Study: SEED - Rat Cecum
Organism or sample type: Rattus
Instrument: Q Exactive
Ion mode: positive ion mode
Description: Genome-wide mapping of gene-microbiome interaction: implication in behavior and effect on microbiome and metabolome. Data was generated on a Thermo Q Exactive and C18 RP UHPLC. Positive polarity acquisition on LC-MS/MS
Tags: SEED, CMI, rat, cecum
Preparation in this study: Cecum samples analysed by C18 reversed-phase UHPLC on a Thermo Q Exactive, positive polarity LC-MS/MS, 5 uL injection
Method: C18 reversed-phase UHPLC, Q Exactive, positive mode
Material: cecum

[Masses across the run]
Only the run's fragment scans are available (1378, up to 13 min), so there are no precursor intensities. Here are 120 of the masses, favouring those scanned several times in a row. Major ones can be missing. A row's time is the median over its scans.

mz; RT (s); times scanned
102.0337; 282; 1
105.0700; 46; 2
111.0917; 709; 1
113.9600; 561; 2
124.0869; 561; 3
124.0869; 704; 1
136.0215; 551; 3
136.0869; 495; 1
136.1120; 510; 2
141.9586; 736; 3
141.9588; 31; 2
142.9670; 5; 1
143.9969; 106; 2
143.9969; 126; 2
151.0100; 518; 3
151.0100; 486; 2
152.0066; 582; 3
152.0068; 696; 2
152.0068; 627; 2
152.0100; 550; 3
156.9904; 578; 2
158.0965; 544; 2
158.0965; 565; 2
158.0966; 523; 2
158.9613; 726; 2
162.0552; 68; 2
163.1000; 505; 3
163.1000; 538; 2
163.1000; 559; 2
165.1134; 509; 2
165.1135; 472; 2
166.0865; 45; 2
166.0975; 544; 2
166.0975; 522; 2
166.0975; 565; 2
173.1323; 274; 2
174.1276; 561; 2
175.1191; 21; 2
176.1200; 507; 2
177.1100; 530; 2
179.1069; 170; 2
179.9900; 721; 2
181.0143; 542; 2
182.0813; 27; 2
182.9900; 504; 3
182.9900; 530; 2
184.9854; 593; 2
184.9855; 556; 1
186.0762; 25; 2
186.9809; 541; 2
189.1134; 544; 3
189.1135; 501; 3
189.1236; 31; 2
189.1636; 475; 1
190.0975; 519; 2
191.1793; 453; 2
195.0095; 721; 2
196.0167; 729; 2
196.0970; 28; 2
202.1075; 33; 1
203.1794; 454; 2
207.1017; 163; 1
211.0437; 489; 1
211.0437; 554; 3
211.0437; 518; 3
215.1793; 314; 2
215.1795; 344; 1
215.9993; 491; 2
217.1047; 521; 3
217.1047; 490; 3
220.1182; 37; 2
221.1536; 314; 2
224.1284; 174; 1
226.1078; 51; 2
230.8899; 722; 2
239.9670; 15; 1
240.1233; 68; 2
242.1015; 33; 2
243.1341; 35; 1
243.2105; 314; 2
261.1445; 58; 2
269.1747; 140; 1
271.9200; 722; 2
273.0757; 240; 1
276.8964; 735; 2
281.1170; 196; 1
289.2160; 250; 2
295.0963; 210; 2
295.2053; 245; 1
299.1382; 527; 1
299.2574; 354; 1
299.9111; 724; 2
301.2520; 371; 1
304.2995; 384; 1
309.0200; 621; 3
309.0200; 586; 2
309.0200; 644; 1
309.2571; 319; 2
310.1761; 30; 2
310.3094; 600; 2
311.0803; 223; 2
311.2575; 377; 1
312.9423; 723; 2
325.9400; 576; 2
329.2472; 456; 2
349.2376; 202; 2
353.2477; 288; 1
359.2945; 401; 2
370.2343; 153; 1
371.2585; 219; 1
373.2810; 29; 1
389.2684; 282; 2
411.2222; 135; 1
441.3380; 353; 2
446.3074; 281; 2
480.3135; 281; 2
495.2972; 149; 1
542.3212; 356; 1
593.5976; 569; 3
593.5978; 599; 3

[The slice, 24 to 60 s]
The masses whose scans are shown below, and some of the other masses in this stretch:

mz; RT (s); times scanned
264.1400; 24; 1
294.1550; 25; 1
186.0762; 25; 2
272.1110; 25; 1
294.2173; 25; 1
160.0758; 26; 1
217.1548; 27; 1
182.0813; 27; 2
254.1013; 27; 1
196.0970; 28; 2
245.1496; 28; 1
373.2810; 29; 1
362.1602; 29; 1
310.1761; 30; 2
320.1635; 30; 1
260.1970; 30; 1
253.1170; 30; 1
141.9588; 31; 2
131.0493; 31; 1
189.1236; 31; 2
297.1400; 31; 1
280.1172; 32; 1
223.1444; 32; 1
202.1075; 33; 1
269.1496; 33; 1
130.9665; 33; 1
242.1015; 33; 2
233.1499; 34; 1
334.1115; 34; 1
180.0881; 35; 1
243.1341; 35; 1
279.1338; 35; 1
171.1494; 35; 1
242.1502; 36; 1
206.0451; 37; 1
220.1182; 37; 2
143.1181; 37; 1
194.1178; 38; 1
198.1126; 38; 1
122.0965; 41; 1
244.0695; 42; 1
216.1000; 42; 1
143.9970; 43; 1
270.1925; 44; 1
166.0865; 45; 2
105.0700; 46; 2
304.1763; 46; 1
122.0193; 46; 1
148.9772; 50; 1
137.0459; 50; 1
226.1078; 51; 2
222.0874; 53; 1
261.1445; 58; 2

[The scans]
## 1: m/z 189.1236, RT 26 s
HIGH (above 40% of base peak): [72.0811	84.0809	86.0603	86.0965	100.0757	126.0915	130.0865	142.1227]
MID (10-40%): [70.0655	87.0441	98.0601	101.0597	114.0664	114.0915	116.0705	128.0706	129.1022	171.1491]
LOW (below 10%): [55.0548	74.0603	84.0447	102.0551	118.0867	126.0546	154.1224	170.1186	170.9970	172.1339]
Ion C8H17N2O3+, likely [M+H]+ of C8H16N2O3; structure open. Estimated probability 0.82.
Peaks:
130.0865 = C6H12NO2+ loss of C2H5NO
129.1022 = C6H13N2O+ loss of C2H4O2
128.0706 = C6H10NO2+ loss of C2H7NO
126.0915 = C7H12NO+ loss of CH5NO2
126.0546 = C6H8NO2+
118.0867 = C5H12NO2+ loss of C3H5NO
116.0705 = C5H10NO2+ loss of C3H7NO
114.0915 = C6H12NO+ loss of C2H5NO2
102.0551 = C4H8NO2+ loss of C4H9NO
101.0597 = C5H9O2+ loss of C3H8N2O
100.0757 = C5H10NO+ loss of C3H7NO2
98.0601 = C5H8NO+ loss of C3H9NO2
87.0441 = C4H7O2+
86.0965 = C5H12N+
86.0603 = C4H8NO+
84.0809 = C5H10N+
84.0447 = C4H6NO+
74.0603 = C3H8NO+
72.0811 = C4H10N+
70.0655 = C4H8N+
55.0548 = C4H7+
Possible structures for C8H16N2O3 [M+H]+ (probability):
N-alpha-acetyllysine, CC(=O)NC(CCCCN)C(=O)O: 0.06
2-(5-aminopentanoylamino)propanoic acid, CC(NC(=O)CCCCN)C(=O)O: 0.06
Ala-Val, CC(N)C(=O)NC(C(=O)O)C(C)C: 0.05
2-(3-aminopropanoylamino)-3-methylbutanoic acid, CC(C)C(NC(=O)CCN)C(=O)O: 0.03
something else: 0.80

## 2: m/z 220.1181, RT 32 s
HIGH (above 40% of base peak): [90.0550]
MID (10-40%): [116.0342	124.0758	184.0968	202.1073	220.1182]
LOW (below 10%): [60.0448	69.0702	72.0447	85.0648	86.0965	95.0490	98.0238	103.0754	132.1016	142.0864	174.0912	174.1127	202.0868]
Level 2: pantothenic acid | C9H17NO5 | [M+H]+ | CC(C)(CO)C(O)C(=O)NCCC(=O)O A positional isomer or stereoisomer could give the same spectrum. Compound class: Organic oxygen compounds > Organooxygen compounds.
Peaks:
220.1182 = precursor
202.1073 = C9H16NO4+ loss of H2O
184.0968 = C9H14NO3+ loss of 2 H2O
174.1127 = C8H16NO3+ loss of CH2O2
142.0864 = C7H12NO2+ loss of C2H6O3
124.0758 = C7H10NO+
116.0342 = C4H6NO3+ (*C(=O)NCCC(=O)O)
103.0754 = C5H11O2+ (*C(O)C(C)(C)CO)
98.0238 = C4H4NO2+
95.0490 = C6H7O+
90.0550 = C3H8NO2+
86.0965 = C5H12N+
85.0648 = C5H9O+
72.0447 = C3H6NO+
69.0702 = C5H9+

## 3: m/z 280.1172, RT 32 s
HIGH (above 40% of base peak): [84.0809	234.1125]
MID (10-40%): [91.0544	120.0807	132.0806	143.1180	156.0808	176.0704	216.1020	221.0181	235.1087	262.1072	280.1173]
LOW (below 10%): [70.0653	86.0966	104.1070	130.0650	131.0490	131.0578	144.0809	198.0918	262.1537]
Composition C14H18NO5+; not identified further. Estimated probability 0.93.
Peaks:
280.1173 = precursor
262.1072 = C14H16NO4+ loss of H2O
234.1125 = C13H16NO3+ loss of CH2O2
216.1020 = C13H14NO2+ loss of CH2O2 + H2O
198.0918 = C13H12NO+
176.0704 = C10H10NO2+
156.0808 = C11H10N+
144.0809 = C10H10N+
132.0806 = C9H10N+
131.0490 = C9H7O+
130.0650 = C9H8N+
120.0807 = C8H10N+
91.0544 = C7H7+
84.0809 = C5H10N+

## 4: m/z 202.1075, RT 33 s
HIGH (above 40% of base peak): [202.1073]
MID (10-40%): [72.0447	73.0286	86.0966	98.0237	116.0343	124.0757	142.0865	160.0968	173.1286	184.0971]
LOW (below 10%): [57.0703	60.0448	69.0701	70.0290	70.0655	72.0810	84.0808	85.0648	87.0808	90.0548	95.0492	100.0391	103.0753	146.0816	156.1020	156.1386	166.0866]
Comes out with scan 2, and the two masses fit one molecule, C9H17NO5, as [M+H]+ there and [M+H-H2O]+ here. That would make the ion C9H16NO4+.
Peaks:
202.1073 = precursor
184.0971 = C9H14NO3+ loss of H2O
166.0866 = C9H12NO2+ loss of 2 H2O
160.0968 = C7H14NO3+ loss of C2H2O
156.1020 = C8H14NO2+ loss of CH2O2
146.0816 = C6H12NO3+ loss of C3H4O
142.0865 = C7H12NO2+ loss of C2H4O2
124.0757 = C7H10NO+ loss of C2H6O3
116.0343 = C4H6NO3+ loss of C5H10O
103.0753 = C5H11O2+ loss of C4H5NO2
100.0391 = C4H6NO2+
98.0237 = C4H4NO2+
95.0492 = C6H7O+
90.0548 = C3H8NO2+
87.0808 = C5H11O+
86.0966 = C5H12N+
85.0648 = C5H9O+
84.0808 = C5H10N+
73.0286 = C3H5O2+
72.0810 = C4H10N+
72.0447 = C3H6NO+
70.0655 = C4H8N+
70.0290 = C3H4NO+
69.0701 = C5H9+
60.0448 = C2H6NO+
57.0703 = C4H9+

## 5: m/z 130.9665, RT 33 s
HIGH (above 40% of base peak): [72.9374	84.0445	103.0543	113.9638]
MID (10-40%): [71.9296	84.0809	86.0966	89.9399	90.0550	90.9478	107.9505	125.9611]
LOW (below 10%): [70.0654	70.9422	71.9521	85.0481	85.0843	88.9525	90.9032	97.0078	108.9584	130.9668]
Reads as iron adduct ion (FeC2H5NO2+). Estimated probability 0.97.

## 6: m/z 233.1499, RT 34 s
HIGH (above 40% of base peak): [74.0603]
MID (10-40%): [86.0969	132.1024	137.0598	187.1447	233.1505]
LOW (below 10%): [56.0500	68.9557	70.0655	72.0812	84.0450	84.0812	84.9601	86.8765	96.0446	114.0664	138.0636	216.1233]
Ion C10H21N2O4+, likely [M+H]+ of C10H20N2O4; structure open. Estimated probability 0.93. Class: Carboxylic acids and derivatives.
Peaks:
233.1505 = precursor
216.1233 = C10H18NO4+ loss of NH3
187.1447 = C9H19N2O2+ loss of CH2O2
137.0598 = C8H9O2+
132.1024 = C6H14NO2+
96.0446 = C5H6NO+
86.0969 = C5H12N+
84.0812 = C5H10N+
84.0450 = C4H6NO+
74.0603 = C3H8NO+
72.0812 = C4H10N+
70.0655 = C4H8N+
56.0500 = C3H6N+

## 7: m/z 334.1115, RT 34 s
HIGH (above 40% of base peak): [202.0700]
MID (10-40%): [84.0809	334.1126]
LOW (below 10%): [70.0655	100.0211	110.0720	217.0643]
Ion formula probably C12H17N5NaO5+. This scan alone may not settle the call. Estimated probability 0.70.
Peaks:
334.1126 = precursor
202.0700 = C7H9N5NaO+
84.0809 = C5H10N+
Possible structures for C12H17N5O5 [M+Na]+ (probability):
N2,N2-Dimethylguanosine, CN(C)c1nc2c(ncn2C2OC(CO)C(O)C2O)c(=O)[nH]1: 0.21
something else: 0.79

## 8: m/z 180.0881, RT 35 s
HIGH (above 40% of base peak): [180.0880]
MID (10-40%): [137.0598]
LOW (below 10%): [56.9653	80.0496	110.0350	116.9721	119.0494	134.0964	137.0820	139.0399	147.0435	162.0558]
Ion formula probably C7H10N5O+. The call may need more than this one scan.

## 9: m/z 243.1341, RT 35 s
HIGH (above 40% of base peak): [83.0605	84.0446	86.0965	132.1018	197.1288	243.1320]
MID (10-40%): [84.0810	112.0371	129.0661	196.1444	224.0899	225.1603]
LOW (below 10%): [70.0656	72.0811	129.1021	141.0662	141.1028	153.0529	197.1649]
Composition C11H19N2O4+; not identified further. Estimated probability 1.00. Class: Carboxylic acids and derivatives.
Peaks:
243.1320 = precursor
197.1288 = C10H17N2O2+ loss of CH2O2
132.1018 = C6H14NO2+
129.1021 = C6H13N2O+
129.0661 = C5H9N2O2+
86.0965 = C5H12N+
84.0810 = C5H10N+
84.0446 = C4H6NO+
83.0605 = C4H7N2+
72.0811 = C4H10N+

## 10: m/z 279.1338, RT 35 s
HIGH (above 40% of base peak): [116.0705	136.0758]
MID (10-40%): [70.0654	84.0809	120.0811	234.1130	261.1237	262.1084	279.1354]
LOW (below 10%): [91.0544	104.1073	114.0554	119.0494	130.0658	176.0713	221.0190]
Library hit: tyrosyl-proline; C14H18N2O4; [M+H]+; C1CCC(C(=O)O)N1C(=O)C(N)Cc1ccc(O)cc1. Belongs to Organic acids and derivatives > Carboxylic acids and derivatives.
Peaks:
279.1354 = precursor
262.1084 = C14H16NO4+ loss of NH3
234.1130 = C13H16NO3+ loss of CH3NO
176.0713 = C10H10NO2+
136.0758 = C8H10NO+ tyrosine immonium
130.0658 = C9H8N+
120.0811 = C8H10N+ phenylalanine immonium
119.0494 = C8H7O+
116.0705 = C5H10NO2+ (*N1CCCC1C(=O)O)
114.0554 = C5H8NO2+ (*N1CCCC1C(=O)O)
91.0544 = C7H7+ benzyl/tropylium
84.0809 = C5H10N+
70.0654 = C4H8N+ pyrrolinium (proline/pyrrolidine immonium)

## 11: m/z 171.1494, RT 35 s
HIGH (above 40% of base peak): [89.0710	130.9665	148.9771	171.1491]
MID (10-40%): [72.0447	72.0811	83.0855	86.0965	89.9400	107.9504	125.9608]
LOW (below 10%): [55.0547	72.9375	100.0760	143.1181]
Ion formula probably C9H19N2O+. Some main peaks are unassigned, so the spectrum may be mixed.

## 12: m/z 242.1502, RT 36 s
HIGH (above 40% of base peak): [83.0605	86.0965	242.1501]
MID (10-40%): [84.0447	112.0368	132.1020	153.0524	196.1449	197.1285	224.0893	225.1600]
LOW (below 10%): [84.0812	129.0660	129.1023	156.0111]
Composition C11H20N3O3+; not identified further. Estimated probability 0.99. Class: Carboxylic acids and derivatives.
Peaks:
242.1501 = precursor
197.1285 = C10H17N2O2+ loss of CH3NO
196.1449 = C10H18N3O+ loss of CH2O2
153.0524 = C6H7N3O2+•
132.1020 = C6H14NO2+
129.1023 = C6H13N2O+
86.0965 = C5H12N+
84.0812 = C5H10N+
84.0447 = C4H6NO+
83.0605 = C4H7N2+
Possible structures (probability):
Gln-Leu, CC(C)CC(NC(=O)C(N)CCC(N)=O)C(=O)O as [M+H-H2O]+: 0.08
CC(C)CC1NC(=O)C(CCC(N)=O)NC1=O as [M+H]+: 0.06
Gln-Ile, CCC(C)C(NC(=O)C(N)CCC(N)=O)C(=O)O as [M+H-H2O]+: 0.03
something else: 0.83

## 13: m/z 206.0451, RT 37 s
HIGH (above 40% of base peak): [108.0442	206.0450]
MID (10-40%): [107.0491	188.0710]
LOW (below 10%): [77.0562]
Ion C10H8NO4+, likely [M+H]+ of C10H7NO4; structure open. This scan alone may not settle the call. Estimated probability 0.82.
Peaks:
206.0450 = precursor
108.0442 = C6H6NO+ loss of C4H2O3
107.0491 = C7H7O+ loss of C3HNO3
Possible structures for C10H7NO4 [M+H]+ (probability):
xanthurenic acid, O=C(O)c1cc(O)c2cccc(O)c2n1: 0.15
something else: 0.85

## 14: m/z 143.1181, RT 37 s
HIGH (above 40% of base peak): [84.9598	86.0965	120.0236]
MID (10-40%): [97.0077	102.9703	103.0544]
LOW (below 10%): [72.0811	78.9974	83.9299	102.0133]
Ion C7H15N2O+, likely [M+H]+ of C7H14N2O; structure open. Some main peaks are unassigned, so the spectrum may be mixed.

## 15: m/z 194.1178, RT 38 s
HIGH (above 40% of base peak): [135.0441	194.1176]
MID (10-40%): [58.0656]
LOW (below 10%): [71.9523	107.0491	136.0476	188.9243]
Tentatively (4-carboxyphenyl)methyl-trimethylazanium, C[N+](C)(C)Cc1ccc(C(=O)O)cc1 (C11H16NO2, [M]+). Estimated probability 0.57.
Peaks:
194.1176 = precursor
135.0441 = C8H7O2+ loss of C3H9N
107.0491 = C7H7O+ loss of C4H9NO
58.0656 = C3H8N+
Possible structures for C11H16NO2 [M]+ (probability):
(4-carboxyphenyl)methyl-trimethylazanium, C[N+](C)(C)Cc1ccc(C(=O)O)cc1: 0.57
(3-carboxyphenyl)methyl-trimethylazanium, C[N+](C)(C)Cc1cccc(C(=O)O)c1: 0.06
something else: 0.37

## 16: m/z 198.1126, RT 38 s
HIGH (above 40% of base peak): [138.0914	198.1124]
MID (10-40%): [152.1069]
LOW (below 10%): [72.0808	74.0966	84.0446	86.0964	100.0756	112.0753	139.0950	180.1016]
Composition C10H16NO3+; not identified further. Estimated probability 1.00.
Peaks:
198.1124 = precursor
180.1016 = C10H14NO2+ loss of H2O
152.1069 = C9H14NO+ loss of CH2O2
138.0914 = C8H12NO+ loss of C2H4O2
112.0753 = C6H10NO+ loss of C4H6O2
100.0756 = C5H10NO+ loss of C5H6O2
86.0964 = C5H12N+
84.0446 = C4H6NO+
74.0966 = C4H12N+

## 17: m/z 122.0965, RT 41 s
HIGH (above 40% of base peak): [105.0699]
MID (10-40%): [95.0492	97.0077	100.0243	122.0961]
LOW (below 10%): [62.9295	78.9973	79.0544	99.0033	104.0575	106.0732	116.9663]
Composition C8H12N+; not identified further. Estimated probability 1.00. Class: Benzene and substituted derivatives.
Peaks:
122.0961 = precursor
105.0699 = C8H9+ loss of NH3

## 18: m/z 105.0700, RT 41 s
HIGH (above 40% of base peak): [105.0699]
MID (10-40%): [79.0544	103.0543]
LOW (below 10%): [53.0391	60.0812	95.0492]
Composition C8H9+; not identified further. Estimated probability 1.00.
Peaks:
105.0699 = precursor
79.0544 = C6H7+ loss of C2H2
53.0391 = C4H5+ loss of C4H4

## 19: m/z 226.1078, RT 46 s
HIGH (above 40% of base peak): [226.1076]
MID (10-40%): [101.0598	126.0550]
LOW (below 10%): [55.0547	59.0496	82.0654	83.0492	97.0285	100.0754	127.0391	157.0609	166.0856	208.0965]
Ion formula probably C11H16NO4+. Estimated probability 0.63.
Peaks:
226.1076 = precursor
208.0965 = C11H14NO3+ loss of H2O
166.0856 = C9H12NO2+ loss of C2H4O2
127.0391 = C6H7O3+ loss of C5H9NO
126.0550 = C6H8NO2+
101.0598 = C5H9O2+
83.0492 = C5H7O+
82.0654 = C5H8N+
55.0547 = C4H7+
Possible structures for C11H15NO4 [M+H]+ (probability):
5-(3-hydroxy-2-methyl-4-oxo-1-pyridinyl)pentanoic acid, Cc1c(O)c(=O)ccn1CCCCC(=O)O: 0.35
something else: 0.65

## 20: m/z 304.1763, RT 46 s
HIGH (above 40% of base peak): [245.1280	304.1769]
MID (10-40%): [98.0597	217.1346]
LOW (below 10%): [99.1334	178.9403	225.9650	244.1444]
Ion C15H22N5O2+, likely [M+H]+ of C15H21N5O2; structure open. Estimated probability 0.92.
Peaks:
304.1769 = precursor
245.1280 = C14H17N2O2+ loss of CH5N3
244.1444 = C14H18N3O+ loss of CH4N2O
217.1346 = C13H17N2O+ loss of C2H5N3O
98.0597 = C5H8NO+
Possible structures for C15H21N5O2 [M+H]+ (probability):
N=C(N)NCCCC1NC(=O)C(Cc2ccccc2)NC1=O: 0.35
something else: 0.65

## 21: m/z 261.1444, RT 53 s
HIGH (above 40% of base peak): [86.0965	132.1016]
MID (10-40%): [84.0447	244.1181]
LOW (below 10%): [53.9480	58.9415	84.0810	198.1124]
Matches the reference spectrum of gamma-Glutamylleucine. Formula C11H20N2O5, ion [M+H]+, structure CC(C)CC(NC(=O)CCC(N)C(=O)O)C(=O)O. A positional isomer or stereoisomer could give the same spectrum. Compound class: Carboxylic acids and derivatives.
Peaks:
244.1181 = C11H18NO5+ loss of NH3
198.1124 = C10H16NO3+ loss of CH5NO2
132.1016 = C6H14NO2+
86.0965 = C5H12N+
84.0447 = C4H6NO+

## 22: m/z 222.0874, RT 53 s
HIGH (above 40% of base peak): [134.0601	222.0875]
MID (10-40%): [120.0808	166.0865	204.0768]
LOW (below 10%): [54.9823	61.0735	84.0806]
Ion formula probably C10H12N3O3+. Estimated probability 0.64.
Peaks:
222.0875 = precursor
204.0768 = C10H10N3O2+ loss of H2O
166.0865 = C9H12NO2+ loss of CN2O
134.0601 = C8H8NO+ loss of C2H4N2O2
120.0808 = C8H10N+

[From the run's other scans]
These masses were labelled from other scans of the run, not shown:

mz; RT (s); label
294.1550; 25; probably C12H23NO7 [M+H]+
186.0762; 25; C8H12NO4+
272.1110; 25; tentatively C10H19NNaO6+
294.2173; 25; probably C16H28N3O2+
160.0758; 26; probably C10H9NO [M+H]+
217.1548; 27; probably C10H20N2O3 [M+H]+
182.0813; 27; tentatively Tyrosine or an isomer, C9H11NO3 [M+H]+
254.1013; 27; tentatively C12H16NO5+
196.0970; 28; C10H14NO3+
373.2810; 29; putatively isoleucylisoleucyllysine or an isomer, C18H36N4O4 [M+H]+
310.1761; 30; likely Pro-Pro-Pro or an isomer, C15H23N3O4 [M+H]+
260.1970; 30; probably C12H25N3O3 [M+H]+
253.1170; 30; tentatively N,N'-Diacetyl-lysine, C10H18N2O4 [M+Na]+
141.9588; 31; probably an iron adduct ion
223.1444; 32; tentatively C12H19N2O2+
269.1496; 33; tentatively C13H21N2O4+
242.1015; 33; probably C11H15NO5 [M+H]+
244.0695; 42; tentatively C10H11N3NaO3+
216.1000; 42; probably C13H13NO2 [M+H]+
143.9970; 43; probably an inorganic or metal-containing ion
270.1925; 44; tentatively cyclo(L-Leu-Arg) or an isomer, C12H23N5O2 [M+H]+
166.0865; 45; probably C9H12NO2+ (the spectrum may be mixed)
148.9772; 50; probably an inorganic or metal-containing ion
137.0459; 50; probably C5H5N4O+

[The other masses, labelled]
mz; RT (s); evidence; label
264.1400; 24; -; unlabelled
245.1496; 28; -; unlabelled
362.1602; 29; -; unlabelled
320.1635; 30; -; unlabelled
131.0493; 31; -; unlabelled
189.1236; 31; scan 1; probably C8H16N2O3 [M+H]+
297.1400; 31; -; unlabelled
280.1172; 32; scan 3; C14H18NO5+
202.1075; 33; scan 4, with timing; probably [M+H-H2O]+ of the molecule that gives 220.1182 (putatively pantothenic acid)
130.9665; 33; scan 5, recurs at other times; probably an iron adduct ion (perhaps background, or a peak's tail)
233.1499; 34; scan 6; probably C10H20N2O4 [M+H]+
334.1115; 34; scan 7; tentatively C12H17N5NaO5+
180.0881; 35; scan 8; tentatively C7H10N5O+
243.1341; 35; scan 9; C11H19N2O4+
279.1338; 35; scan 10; putatively tyrosyl-proline, C14H18N2O4 [M+H]+
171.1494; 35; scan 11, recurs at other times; tentatively C9H19N2O+ (the spectrum may be mixed) (perhaps background, or a peak's tail)
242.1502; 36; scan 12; C11H20N3O3+
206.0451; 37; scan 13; probably C10H7NO4 [M+H]+
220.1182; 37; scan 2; putatively pantothenic acid, C9H17NO5 [M+H]+
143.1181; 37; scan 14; probably C7H14N2O [M+H]+ (the spectrum may be mixed)
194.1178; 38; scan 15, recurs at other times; tentatively (4-carboxyphenyl)methyl-trimethylazanium, C11H16NO2 [M]+, usually a lab contaminant (perhaps background, or a peak's tail)
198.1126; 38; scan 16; C10H16NO3+
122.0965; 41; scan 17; C8H12N+
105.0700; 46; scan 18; C8H9+
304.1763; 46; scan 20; probably C15H21N5O2 [M+H]+
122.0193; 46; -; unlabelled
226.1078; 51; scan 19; tentatively C11H16NO4+
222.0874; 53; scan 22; tentatively C10H12N3O3+
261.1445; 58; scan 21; putatively gamma-Glutamylleucine or an isomer, C11H20N2O5 [M+H]+

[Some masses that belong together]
- At 37 s, 2 masses probably come from one molecule, putatively pantothenic acid (C9H17NO5): 220.1182 [M+H]+ and 202.1075 [M+H-H2O]+.